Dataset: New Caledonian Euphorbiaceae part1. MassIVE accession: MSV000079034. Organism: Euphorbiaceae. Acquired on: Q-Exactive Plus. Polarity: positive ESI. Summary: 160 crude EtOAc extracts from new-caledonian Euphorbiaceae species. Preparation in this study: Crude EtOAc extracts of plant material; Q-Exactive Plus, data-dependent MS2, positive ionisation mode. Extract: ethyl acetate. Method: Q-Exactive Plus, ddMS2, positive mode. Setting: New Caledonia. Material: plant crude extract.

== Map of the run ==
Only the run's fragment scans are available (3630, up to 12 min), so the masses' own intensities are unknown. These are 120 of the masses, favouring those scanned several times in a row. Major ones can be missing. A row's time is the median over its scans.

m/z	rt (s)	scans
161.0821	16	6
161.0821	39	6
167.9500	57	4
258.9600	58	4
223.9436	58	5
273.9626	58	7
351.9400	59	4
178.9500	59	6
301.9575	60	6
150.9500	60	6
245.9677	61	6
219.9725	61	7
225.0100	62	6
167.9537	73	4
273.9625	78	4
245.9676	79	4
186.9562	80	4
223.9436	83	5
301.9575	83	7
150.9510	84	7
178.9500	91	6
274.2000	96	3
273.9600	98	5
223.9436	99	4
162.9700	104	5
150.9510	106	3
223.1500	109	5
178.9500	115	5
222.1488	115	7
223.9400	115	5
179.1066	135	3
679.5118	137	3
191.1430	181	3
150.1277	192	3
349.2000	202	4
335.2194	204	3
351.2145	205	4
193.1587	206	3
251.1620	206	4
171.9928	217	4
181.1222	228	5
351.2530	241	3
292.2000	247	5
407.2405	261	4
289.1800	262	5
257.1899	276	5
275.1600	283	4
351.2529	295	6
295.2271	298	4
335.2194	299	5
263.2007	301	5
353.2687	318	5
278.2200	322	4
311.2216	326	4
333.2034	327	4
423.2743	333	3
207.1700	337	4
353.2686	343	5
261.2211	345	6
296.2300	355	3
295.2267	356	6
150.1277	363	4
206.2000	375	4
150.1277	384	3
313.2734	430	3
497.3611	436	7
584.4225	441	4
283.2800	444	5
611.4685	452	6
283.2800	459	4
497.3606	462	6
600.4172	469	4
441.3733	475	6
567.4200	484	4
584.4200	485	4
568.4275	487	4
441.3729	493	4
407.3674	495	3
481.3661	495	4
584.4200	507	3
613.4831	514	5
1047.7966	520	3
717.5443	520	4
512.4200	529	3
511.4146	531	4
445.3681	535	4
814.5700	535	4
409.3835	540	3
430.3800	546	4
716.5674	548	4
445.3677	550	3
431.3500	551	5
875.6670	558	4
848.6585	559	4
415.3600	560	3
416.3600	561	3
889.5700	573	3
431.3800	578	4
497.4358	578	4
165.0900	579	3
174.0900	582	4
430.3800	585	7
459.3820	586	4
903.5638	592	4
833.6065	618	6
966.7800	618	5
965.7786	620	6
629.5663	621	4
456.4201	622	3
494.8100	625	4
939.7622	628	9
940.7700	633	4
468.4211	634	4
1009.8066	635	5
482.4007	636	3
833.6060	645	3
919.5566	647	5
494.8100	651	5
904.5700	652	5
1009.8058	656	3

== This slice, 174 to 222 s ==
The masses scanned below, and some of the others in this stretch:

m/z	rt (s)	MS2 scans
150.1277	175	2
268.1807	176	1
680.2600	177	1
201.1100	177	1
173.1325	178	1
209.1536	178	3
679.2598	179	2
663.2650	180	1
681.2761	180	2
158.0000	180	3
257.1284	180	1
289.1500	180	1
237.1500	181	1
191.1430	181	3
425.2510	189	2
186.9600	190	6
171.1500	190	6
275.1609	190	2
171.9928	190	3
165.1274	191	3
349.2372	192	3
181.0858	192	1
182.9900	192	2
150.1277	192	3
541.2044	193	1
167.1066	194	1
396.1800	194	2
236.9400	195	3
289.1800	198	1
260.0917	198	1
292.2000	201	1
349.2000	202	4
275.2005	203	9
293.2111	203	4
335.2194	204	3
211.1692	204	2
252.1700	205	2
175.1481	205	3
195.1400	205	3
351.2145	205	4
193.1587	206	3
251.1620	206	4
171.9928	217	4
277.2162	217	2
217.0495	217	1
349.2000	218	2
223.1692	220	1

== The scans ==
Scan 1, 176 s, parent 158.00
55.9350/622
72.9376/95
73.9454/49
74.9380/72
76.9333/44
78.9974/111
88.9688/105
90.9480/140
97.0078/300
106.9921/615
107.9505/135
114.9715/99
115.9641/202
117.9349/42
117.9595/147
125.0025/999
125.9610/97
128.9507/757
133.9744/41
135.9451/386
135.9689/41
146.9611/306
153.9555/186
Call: Likely inorganic or metal-containing ion. (p = 0.80)

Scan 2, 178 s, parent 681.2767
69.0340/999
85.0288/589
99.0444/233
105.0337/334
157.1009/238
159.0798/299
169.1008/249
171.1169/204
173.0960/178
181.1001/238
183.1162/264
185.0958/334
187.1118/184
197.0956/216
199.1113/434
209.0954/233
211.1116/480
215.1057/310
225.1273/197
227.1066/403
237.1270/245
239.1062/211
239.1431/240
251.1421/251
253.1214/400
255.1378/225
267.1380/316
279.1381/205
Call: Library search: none. No formula scored well. Fragments with one fitting formula: 171.1169 C13H15+, 157.1009 C12H13+, 99.0444 C5H7O2+, 85.0288 C4H5O2+, 69.0340 C4H5O+.

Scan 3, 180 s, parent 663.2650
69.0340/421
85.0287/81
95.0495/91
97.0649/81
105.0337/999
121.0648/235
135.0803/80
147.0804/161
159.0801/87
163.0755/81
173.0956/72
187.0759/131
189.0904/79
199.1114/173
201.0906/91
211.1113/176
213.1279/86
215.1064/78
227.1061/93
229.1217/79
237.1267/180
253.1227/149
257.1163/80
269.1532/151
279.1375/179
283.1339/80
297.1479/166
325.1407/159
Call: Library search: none. No formula scored well. Fragments with one fitting formula: 135.0803 C9H11O+, 121.0648 C8H9O+, 97.0649 C6H9O+, 95.0495 C6H7O+, 85.0287 C4H5O2+, 69.0340 C4H5O+.

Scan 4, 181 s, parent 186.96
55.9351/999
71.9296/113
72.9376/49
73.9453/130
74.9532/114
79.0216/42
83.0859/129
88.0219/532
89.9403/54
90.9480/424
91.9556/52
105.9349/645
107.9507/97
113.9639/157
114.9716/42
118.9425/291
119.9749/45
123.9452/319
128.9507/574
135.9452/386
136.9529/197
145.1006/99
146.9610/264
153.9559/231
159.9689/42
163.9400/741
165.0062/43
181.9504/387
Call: Likely inorganic or metal-containing ion. (p = 0.80)

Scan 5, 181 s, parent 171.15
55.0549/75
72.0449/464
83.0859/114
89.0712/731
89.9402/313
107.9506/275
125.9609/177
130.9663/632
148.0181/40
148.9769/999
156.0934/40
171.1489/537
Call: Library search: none. No formula scored well. Fragments with one fitting formula: 89.0712 C3H9N2O+, 83.0859 C6H11+, 72.0449 C3H6NO+.

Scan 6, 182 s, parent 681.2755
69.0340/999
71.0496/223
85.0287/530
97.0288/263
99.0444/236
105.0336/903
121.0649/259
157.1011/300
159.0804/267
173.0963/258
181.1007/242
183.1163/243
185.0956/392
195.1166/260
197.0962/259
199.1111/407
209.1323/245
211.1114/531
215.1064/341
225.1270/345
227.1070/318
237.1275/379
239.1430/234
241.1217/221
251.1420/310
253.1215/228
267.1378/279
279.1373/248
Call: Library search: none. No formula scored well. Fragments with one fitting formula: 157.1011 C12H13+, 121.0649 C8H9O+, 99.0444 C5H7O2+, 97.0288 C5H5O2+, 85.0287 C4H5O2+, 71.0496 C4H7O+, 69.0340 C4H5O+.

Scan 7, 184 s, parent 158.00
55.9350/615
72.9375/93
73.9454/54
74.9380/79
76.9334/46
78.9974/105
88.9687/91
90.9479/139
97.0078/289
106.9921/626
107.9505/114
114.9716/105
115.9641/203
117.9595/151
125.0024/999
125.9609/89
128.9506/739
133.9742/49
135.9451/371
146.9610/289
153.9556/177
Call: Likely inorganic or metal-containing ion. (p = 0.80)

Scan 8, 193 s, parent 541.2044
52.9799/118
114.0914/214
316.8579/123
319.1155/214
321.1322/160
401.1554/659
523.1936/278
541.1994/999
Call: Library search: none. No formula scored well. Fragments with one fitting formula: 114.0914 C6H12NO+.

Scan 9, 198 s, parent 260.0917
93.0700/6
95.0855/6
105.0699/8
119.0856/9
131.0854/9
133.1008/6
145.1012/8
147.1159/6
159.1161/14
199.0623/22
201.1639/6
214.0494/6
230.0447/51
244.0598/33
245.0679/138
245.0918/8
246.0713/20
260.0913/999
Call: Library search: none. No formula scored well. Fragments with one fitting formula: 131.0854 C10H11+, 119.0856 C9H11+, 105.0699 C8H9+.

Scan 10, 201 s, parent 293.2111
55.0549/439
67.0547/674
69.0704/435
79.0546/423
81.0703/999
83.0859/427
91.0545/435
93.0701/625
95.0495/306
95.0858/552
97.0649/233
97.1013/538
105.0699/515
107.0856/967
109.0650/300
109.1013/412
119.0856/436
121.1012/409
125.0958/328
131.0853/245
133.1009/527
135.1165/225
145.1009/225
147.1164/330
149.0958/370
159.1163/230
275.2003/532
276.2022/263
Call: [M+H-H2O]+ of FA 18:3;O2, C18H30O4; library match, given at the level the spectrum supports.
Fragment ions:
- 275.2003 C18H27O2+ (H2O lost)
- 159.1163 C12H15+ (C6H14O3 lost)
- 149.0958 C10H13O+ (C8H16O2 lost)
- 131.0853 C10H11+ (C8H18O3 lost)
- 125.0958 C8H13O+ (C10H16O2 lost)
- 119.0856 C9H11+ (C9H18O3 lost)
- 109.1013 C8H13+ (C10H16O3 lost)
- 109.0650 C7H9O+ (C11H20O2 lost)
- 107.0856 C8H11+ (C10H18O3 lost)
- 105.0699 C8H9+ (C10H20O3 lost)
- 97.1013 C7H13+ (C11H16O3 lost)
- 97.0649 C6H9O+ (C12H20O2 lost)
- 95.0858 C7H11+ (C11H18O3 lost)
- 95.0495 C6H7O+ (C12H22O2 lost)
- 93.0701 C7H9+
- 91.0545 C7H7+
- 83.0859 C6H11+
- 81.0703 C6H9+
- 79.0546 C6H7+
- 69.0704 C5H9+
- 67.0547 C5H7+
- 55.0549 C4H7+

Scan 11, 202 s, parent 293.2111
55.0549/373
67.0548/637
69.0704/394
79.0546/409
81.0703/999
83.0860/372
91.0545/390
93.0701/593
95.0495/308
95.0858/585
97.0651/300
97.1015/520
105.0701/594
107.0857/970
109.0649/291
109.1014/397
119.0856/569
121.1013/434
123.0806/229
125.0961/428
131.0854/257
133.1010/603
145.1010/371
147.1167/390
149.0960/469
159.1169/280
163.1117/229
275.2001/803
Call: [M+H-H2O]+ of FA 18:3;O2, C18H30O4; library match, given at the level the spectrum supports.
Fragment ions:
- 275.2001 C18H27O2+ (H2O lost)
- 163.1117 C11H15O+ (C7H14O2 lost)
- 159.1169 C12H15+ (C6H14O3 lost)
- 149.0960 C10H13O+ (C8H16O2 lost)
- 131.0854 C10H11+ (C8H18O3 lost)
- 125.0961 C8H13O+ (C10H16O2 lost)
- 123.0806 C8H11O+ (C10H18O2 lost)
- 119.0856 C9H11+ (C9H18O3 lost)
- 109.1014 C8H13+ (C10H16O3 lost)
- 109.0649 C7H9O+ (C11H20O2 lost)
- 107.0857 C8H11+ (C10H18O3 lost)
- 105.0701 C8H9+ (C10H20O3 lost)
- 97.1015 C7H13+ (C11H16O3 lost)
- 97.0651 C6H9O+ (C12H20O2 lost)
- 95.0858 C7H11+ (C11H18O3 lost)
- 95.0495 C6H7O+ (C12H22O2 lost)
- 93.0701 C7H9+
- 91.0545 C7H7+
- 83.0860 C6H11+
- 81.0703 C6H9+
- 79.0546 C6H7+
- 69.0704 C5H9+
- 67.0548 C5H7+
- 55.0549 C4H7+

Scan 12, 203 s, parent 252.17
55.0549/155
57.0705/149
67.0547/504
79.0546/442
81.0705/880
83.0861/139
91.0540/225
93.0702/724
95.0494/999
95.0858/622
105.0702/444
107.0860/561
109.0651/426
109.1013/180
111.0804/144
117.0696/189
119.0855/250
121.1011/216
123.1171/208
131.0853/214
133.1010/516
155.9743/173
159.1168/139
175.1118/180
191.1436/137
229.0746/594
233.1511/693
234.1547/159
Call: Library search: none. No formula scored well. Fragments with one fitting formula: 131.0853 C10H11+, 119.0855 C9H11+, 117.0696 C9H9+, 111.0804 C7H11O+, 109.1013 C8H13+, 109.0651 C7H9O+, 107.0860 C8H11+, 105.0702 C8H9+, 95.0858 C7H11+, 95.0494 C6H7O+, 93.0702 C7H9+, 91.0540 C7H7+, 83.0861 C6H11+, 81.0705 C6H9+, 79.0546 C6H7+, 67.0547 C5H7+, 57.0705 C4H9+.

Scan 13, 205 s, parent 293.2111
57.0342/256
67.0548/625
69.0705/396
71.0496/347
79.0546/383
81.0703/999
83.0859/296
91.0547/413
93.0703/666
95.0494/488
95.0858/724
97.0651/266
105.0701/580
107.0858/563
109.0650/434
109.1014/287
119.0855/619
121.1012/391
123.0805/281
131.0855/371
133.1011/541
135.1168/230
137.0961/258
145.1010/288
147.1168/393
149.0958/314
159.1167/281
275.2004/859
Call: Lipid FA 18:3;O2 (C18H30O4, [M+H-H2O]+), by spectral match.
Fragment ions:
- 275.2004 C18H27O2+ (H2O lost)
- 159.1167 C12H15+ (C6H14O3 lost)
- 149.0958 C10H13O+ (C8H16O2 lost)
- 137.0961 C9H13O+ (C9H16O2 lost)
- 131.0855 C10H11+ (C8H18O3 lost)
- 123.0805 C8H11O+ (C10H18O2 lost)
- 119.0855 C9H11+ (C9H18O3 lost)
- 109.1014 C8H13+ (C10H16O3 lost)
- 109.0650 C7H9O+ (C11H20O2 lost)
- 107.0858 C8H11+ (C10H18O3 lost)
- 105.0701 C8H9+ (C10H20O3 lost)
- 97.0651 C6H9O+ (C12H20O2 lost)
- 95.0858 C7H11+ (C11H18O3 lost)
- 95.0494 C6H7O+ (C12H22O2 lost)
- 93.0703 C7H9+
- 91.0547 C7H7+
- 83.0859 C6H11+
- 81.0703 C6H9+
- 79.0546 C6H7+
- 71.0496 C4H7O+
- 69.0705 C5H9+
- 67.0548 C5H7+
- 57.0342 C3H5O+

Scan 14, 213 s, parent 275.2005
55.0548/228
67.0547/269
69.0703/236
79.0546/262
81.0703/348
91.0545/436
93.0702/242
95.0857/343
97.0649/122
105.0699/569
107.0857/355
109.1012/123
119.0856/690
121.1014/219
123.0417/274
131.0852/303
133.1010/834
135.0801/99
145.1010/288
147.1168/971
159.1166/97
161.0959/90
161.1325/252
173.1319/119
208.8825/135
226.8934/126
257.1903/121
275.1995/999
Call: C18H28O3, seen as [M+H-H2O]+: FA 18:4;O.
Fragment ions:
- 275.1995 C18H27O2+ precursor
- 257.1903 C18H25O+ (H2O lost)
- 173.1319 C13H17+ (C5H10O2 lost)
- 161.1325 C12H17+ (C6H10O2 lost)
- 159.1166 C12H15+ (C6H12O2 lost)
- 135.0801 C9H11O+ (C9H16O lost)
- 131.0852 C10H11+ (C8H16O2 lost)
- 119.0856 C9H11+ (C9H16O2 lost)
- 109.1012 C8H13+ (C10H14O2 lost)
- 107.0857 C8H11+ (C10H16O2 lost)
- 105.0699 C8H9+ (C10H18O2 lost)
- 97.0649 C6H9O+ (C12H18O lost)
- 95.0857 C7H11+ (C11H16O2 lost)
- 93.0702 C7H9+ (C11H18O2 lost)
- 91.0545 C7H7+ (C11H20O2 lost)
- 81.0703 C6H9+ (C12H18O2 lost)
- 79.0546 C6H7+ (C12H20O2 lost)
- 69.0703 C5H9+
- 67.0547 C5H7+
- 55.0548 C4H7+

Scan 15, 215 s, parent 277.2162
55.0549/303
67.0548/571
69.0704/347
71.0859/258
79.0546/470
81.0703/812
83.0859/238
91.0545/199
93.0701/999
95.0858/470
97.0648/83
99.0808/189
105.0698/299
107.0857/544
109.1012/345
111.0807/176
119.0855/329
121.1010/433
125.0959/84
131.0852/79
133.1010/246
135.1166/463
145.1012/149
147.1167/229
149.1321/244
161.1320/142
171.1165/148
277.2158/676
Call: FA 18:3;O, C18H30O3, [M+H-H2O]+ (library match).
Fragment ions:
- 277.2158 C18H29O2+ precursor
- 161.1320 C12H17+ (C6H12O2 lost)
- 149.1321 C11H17+ (C7H12O2 lost)
- 131.0852 C10H11+ (C8H18O2 lost)
- 119.0855 C9H11+ (C9H18O2 lost)
- 111.0807 C7H11O+ (C11H18O lost)
- 109.1012 C8H13+ (C10H16O2 lost)
- 107.0857 C8H11+ (C10H18O2 lost)
- 105.0698 C8H9+ (C10H20O2 lost)
- 99.0808 C6H11O+ (C12H18O lost)
- 97.0648 C6H9O+ (C12H20O lost)
- 95.0858 C7H11+ (C11H18O2 lost)
- 93.0701 C7H9+ (C11H20O2 lost)
- 91.0545 C7H7+ (C11H22O2 lost)
- 83.0859 C6H11+ (C12H18O2 lost)
- 81.0703 C6H9+ (C12H20O2 lost)
- 79.0546 C6H7+ (C12H22O2 lost)
- 71.0859 C5H11+
- 69.0704 C5H9+
- 67.0548 C5H7+
- 55.0549 C4H7+

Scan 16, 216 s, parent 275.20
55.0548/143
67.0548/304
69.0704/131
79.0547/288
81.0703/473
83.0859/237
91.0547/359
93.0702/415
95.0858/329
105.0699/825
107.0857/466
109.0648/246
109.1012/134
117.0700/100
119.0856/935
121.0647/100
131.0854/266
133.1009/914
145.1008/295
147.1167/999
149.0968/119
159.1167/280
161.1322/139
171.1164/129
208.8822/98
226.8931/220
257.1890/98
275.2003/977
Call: C18H28O3, seen as [M+H-H2O]+: FA 18:4;O. The places of the oxygens and of any double bond are not determined.
Fragment ions:
- 275.2003 C18H27O2+ precursor
- 171.1164 C13H15+ (C5H12O2 lost)
- 161.1322 C12H17+ (C6H10O2 lost)
- 159.1167 C12H15+ (C6H12O2 lost)
- 149.0968 C10H13O+ (C8H14O lost)
- 131.0854 C10H11+ (C8H16O2 lost)
- 121.0647 C8H9O+ (C10H18O lost)
- 119.0856 C9H11+ (C9H16O2 lost)
- 117.0700 C9H9+ (C9H18O2 lost)
- 109.1012 C8H13+ (C10H14O2 lost)
- 109.0648 C7H9O+ (C11H18O lost)
- 107.0857 C8H11+ (C10H16O2 lost)
- 105.0699 C8H9+ (C10H18O2 lost)
- 95.0858 C7H11+ (C11H16O2 lost)
- 93.0702 C7H9+ (C11H18O2 lost)
- 91.0547 C7H7+ (C11H20O2 lost)
- 83.0859 C6H11+ (C12H16O2 lost)
- 81.0703 C6H9+ (C12H18O2 lost)
- 79.0547 C6H7+ (C12H20O2 lost)
- 69.0704 C5H9+
- 67.0548 C5H7+
- 55.0548 C4H7+

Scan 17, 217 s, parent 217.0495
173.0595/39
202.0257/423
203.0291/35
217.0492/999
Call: Level 2: Bergapten | C12H8O4 | [M+H]+ | COc1c2ccoc2cc2oc(=O)ccc12.
Fragment ions:
- 217.0492 C12H9O4+ precursor
- 202.0257 C11H6O4+•
- 173.0595 C11H9O2+ (CO2 lost)

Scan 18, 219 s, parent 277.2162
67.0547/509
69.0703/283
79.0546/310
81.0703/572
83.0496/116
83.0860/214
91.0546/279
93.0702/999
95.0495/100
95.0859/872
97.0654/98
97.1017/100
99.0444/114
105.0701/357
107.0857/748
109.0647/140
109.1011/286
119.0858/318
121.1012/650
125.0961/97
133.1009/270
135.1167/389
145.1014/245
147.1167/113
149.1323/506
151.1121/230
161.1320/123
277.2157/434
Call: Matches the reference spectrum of FA 18:3;O: C18H30O3, ion [M+H-H2O]+.
Fragment ions:
- 277.2157 C18H29O2+ precursor
- 161.1320 C12H17+ (C6H12O2 lost)
- 151.1121 C10H15O+ (C8H14O lost)
- 149.1323 C11H17+ (C7H12O2 lost)
- 119.0858 C9H11+ (C9H18O2 lost)
- 109.1011 C8H13+ (C10H16O2 lost)
- 109.0647 C7H9O+ (C11H20O lost)
- 107.0857 C8H11+ (C10H18O2 lost)
- 105.0701 C8H9+ (C10H20O2 lost)
- 97.1017 C7H13+ (C11H16O2 lost)
- 97.0654 C6H9O+ (C12H20O lost)
- 95.0859 C7H11+ (C11H18O2 lost)
- 95.0495 C6H7O+ (C12H22O lost)
- 93.0702 C7H9+ (C11H20O2 lost)
- 91.0546 C7H7+ (C11H22O2 lost)
- 83.0860 C6H11+ (C12H18O2 lost)
- 83.0496 C5H7O+ (C13H22O lost)
- 81.0703 C6H9+ (C12H20O2 lost)
- 79.0546 C6H7+ (C12H22O2 lost)
- 69.0703 C5H9+
- 67.0547 C5H7+

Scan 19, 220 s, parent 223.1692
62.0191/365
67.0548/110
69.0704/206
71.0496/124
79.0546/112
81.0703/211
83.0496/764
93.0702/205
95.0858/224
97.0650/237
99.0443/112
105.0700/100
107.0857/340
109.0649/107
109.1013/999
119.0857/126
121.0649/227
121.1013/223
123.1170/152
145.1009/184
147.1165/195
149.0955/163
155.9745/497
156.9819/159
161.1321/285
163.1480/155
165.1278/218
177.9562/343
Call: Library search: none. No formula scored well. Fragments with one fitting formula: 165.1278 C11H17O+, 163.1480 C12H19+, 121.0649 C8H9O+, 119.0857 C9H11+, 109.1013 C8H13+, 109.0649 C7H9O+, 107.0857 C8H11+, 105.0700 C8H9+, 99.0443 C5H7O2+, 97.0650 C6H9O+, 95.0858 C7H11+, 93.0702 C7H9+, 83.0496 C5H7O+, 81.0703 C6H9+, 79.0546 C6H7+, 71.0496 C4H7O+, 69.0704 C5H9+, 67.0548 C5H7+.

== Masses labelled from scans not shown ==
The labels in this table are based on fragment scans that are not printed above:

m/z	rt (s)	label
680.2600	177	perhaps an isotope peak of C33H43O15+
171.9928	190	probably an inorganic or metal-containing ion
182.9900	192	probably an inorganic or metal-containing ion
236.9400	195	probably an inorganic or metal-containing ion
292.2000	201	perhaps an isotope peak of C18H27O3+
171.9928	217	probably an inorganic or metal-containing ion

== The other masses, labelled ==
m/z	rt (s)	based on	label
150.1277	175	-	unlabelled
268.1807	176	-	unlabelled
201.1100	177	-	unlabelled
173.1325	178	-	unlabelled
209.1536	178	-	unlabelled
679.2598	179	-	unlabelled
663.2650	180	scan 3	unlabelled
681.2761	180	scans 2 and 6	unlabelled
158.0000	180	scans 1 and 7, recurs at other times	probably an inorganic or metal-containing ion (perhaps background, or a peak's tail)
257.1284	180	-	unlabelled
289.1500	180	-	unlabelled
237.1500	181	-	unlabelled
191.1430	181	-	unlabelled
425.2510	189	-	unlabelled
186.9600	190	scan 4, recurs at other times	probably an inorganic or metal-containing ion (perhaps background, or a peak's tail)
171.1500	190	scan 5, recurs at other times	unlabelled (perhaps background, or a peak's tail)
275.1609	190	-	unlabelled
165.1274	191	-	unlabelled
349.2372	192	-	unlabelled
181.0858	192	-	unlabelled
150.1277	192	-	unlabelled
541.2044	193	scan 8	unlabelled
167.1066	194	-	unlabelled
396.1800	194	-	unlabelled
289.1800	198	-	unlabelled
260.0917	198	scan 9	unlabelled
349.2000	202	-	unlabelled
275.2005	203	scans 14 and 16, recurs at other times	putatively FA 18:4;O, C18H28O3 [M+H-H2O]+ (perhaps background, or a peak's tail)
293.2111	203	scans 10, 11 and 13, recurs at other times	putatively FA 18:3;O2, C18H30O4 [M+H-H2O]+ (perhaps background, or a peak's tail)
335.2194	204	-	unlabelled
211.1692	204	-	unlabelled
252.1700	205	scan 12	unlabelled
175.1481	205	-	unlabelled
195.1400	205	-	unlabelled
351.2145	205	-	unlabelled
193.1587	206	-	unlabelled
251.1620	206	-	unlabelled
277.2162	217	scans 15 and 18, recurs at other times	putatively FA 18:3;O, C18H30O3 [M+H-H2O]+ (perhaps background, or a peak's tail)
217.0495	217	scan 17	putatively Bergapten, C12H8O4 [M+H]+
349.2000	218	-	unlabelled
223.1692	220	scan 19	unlabelled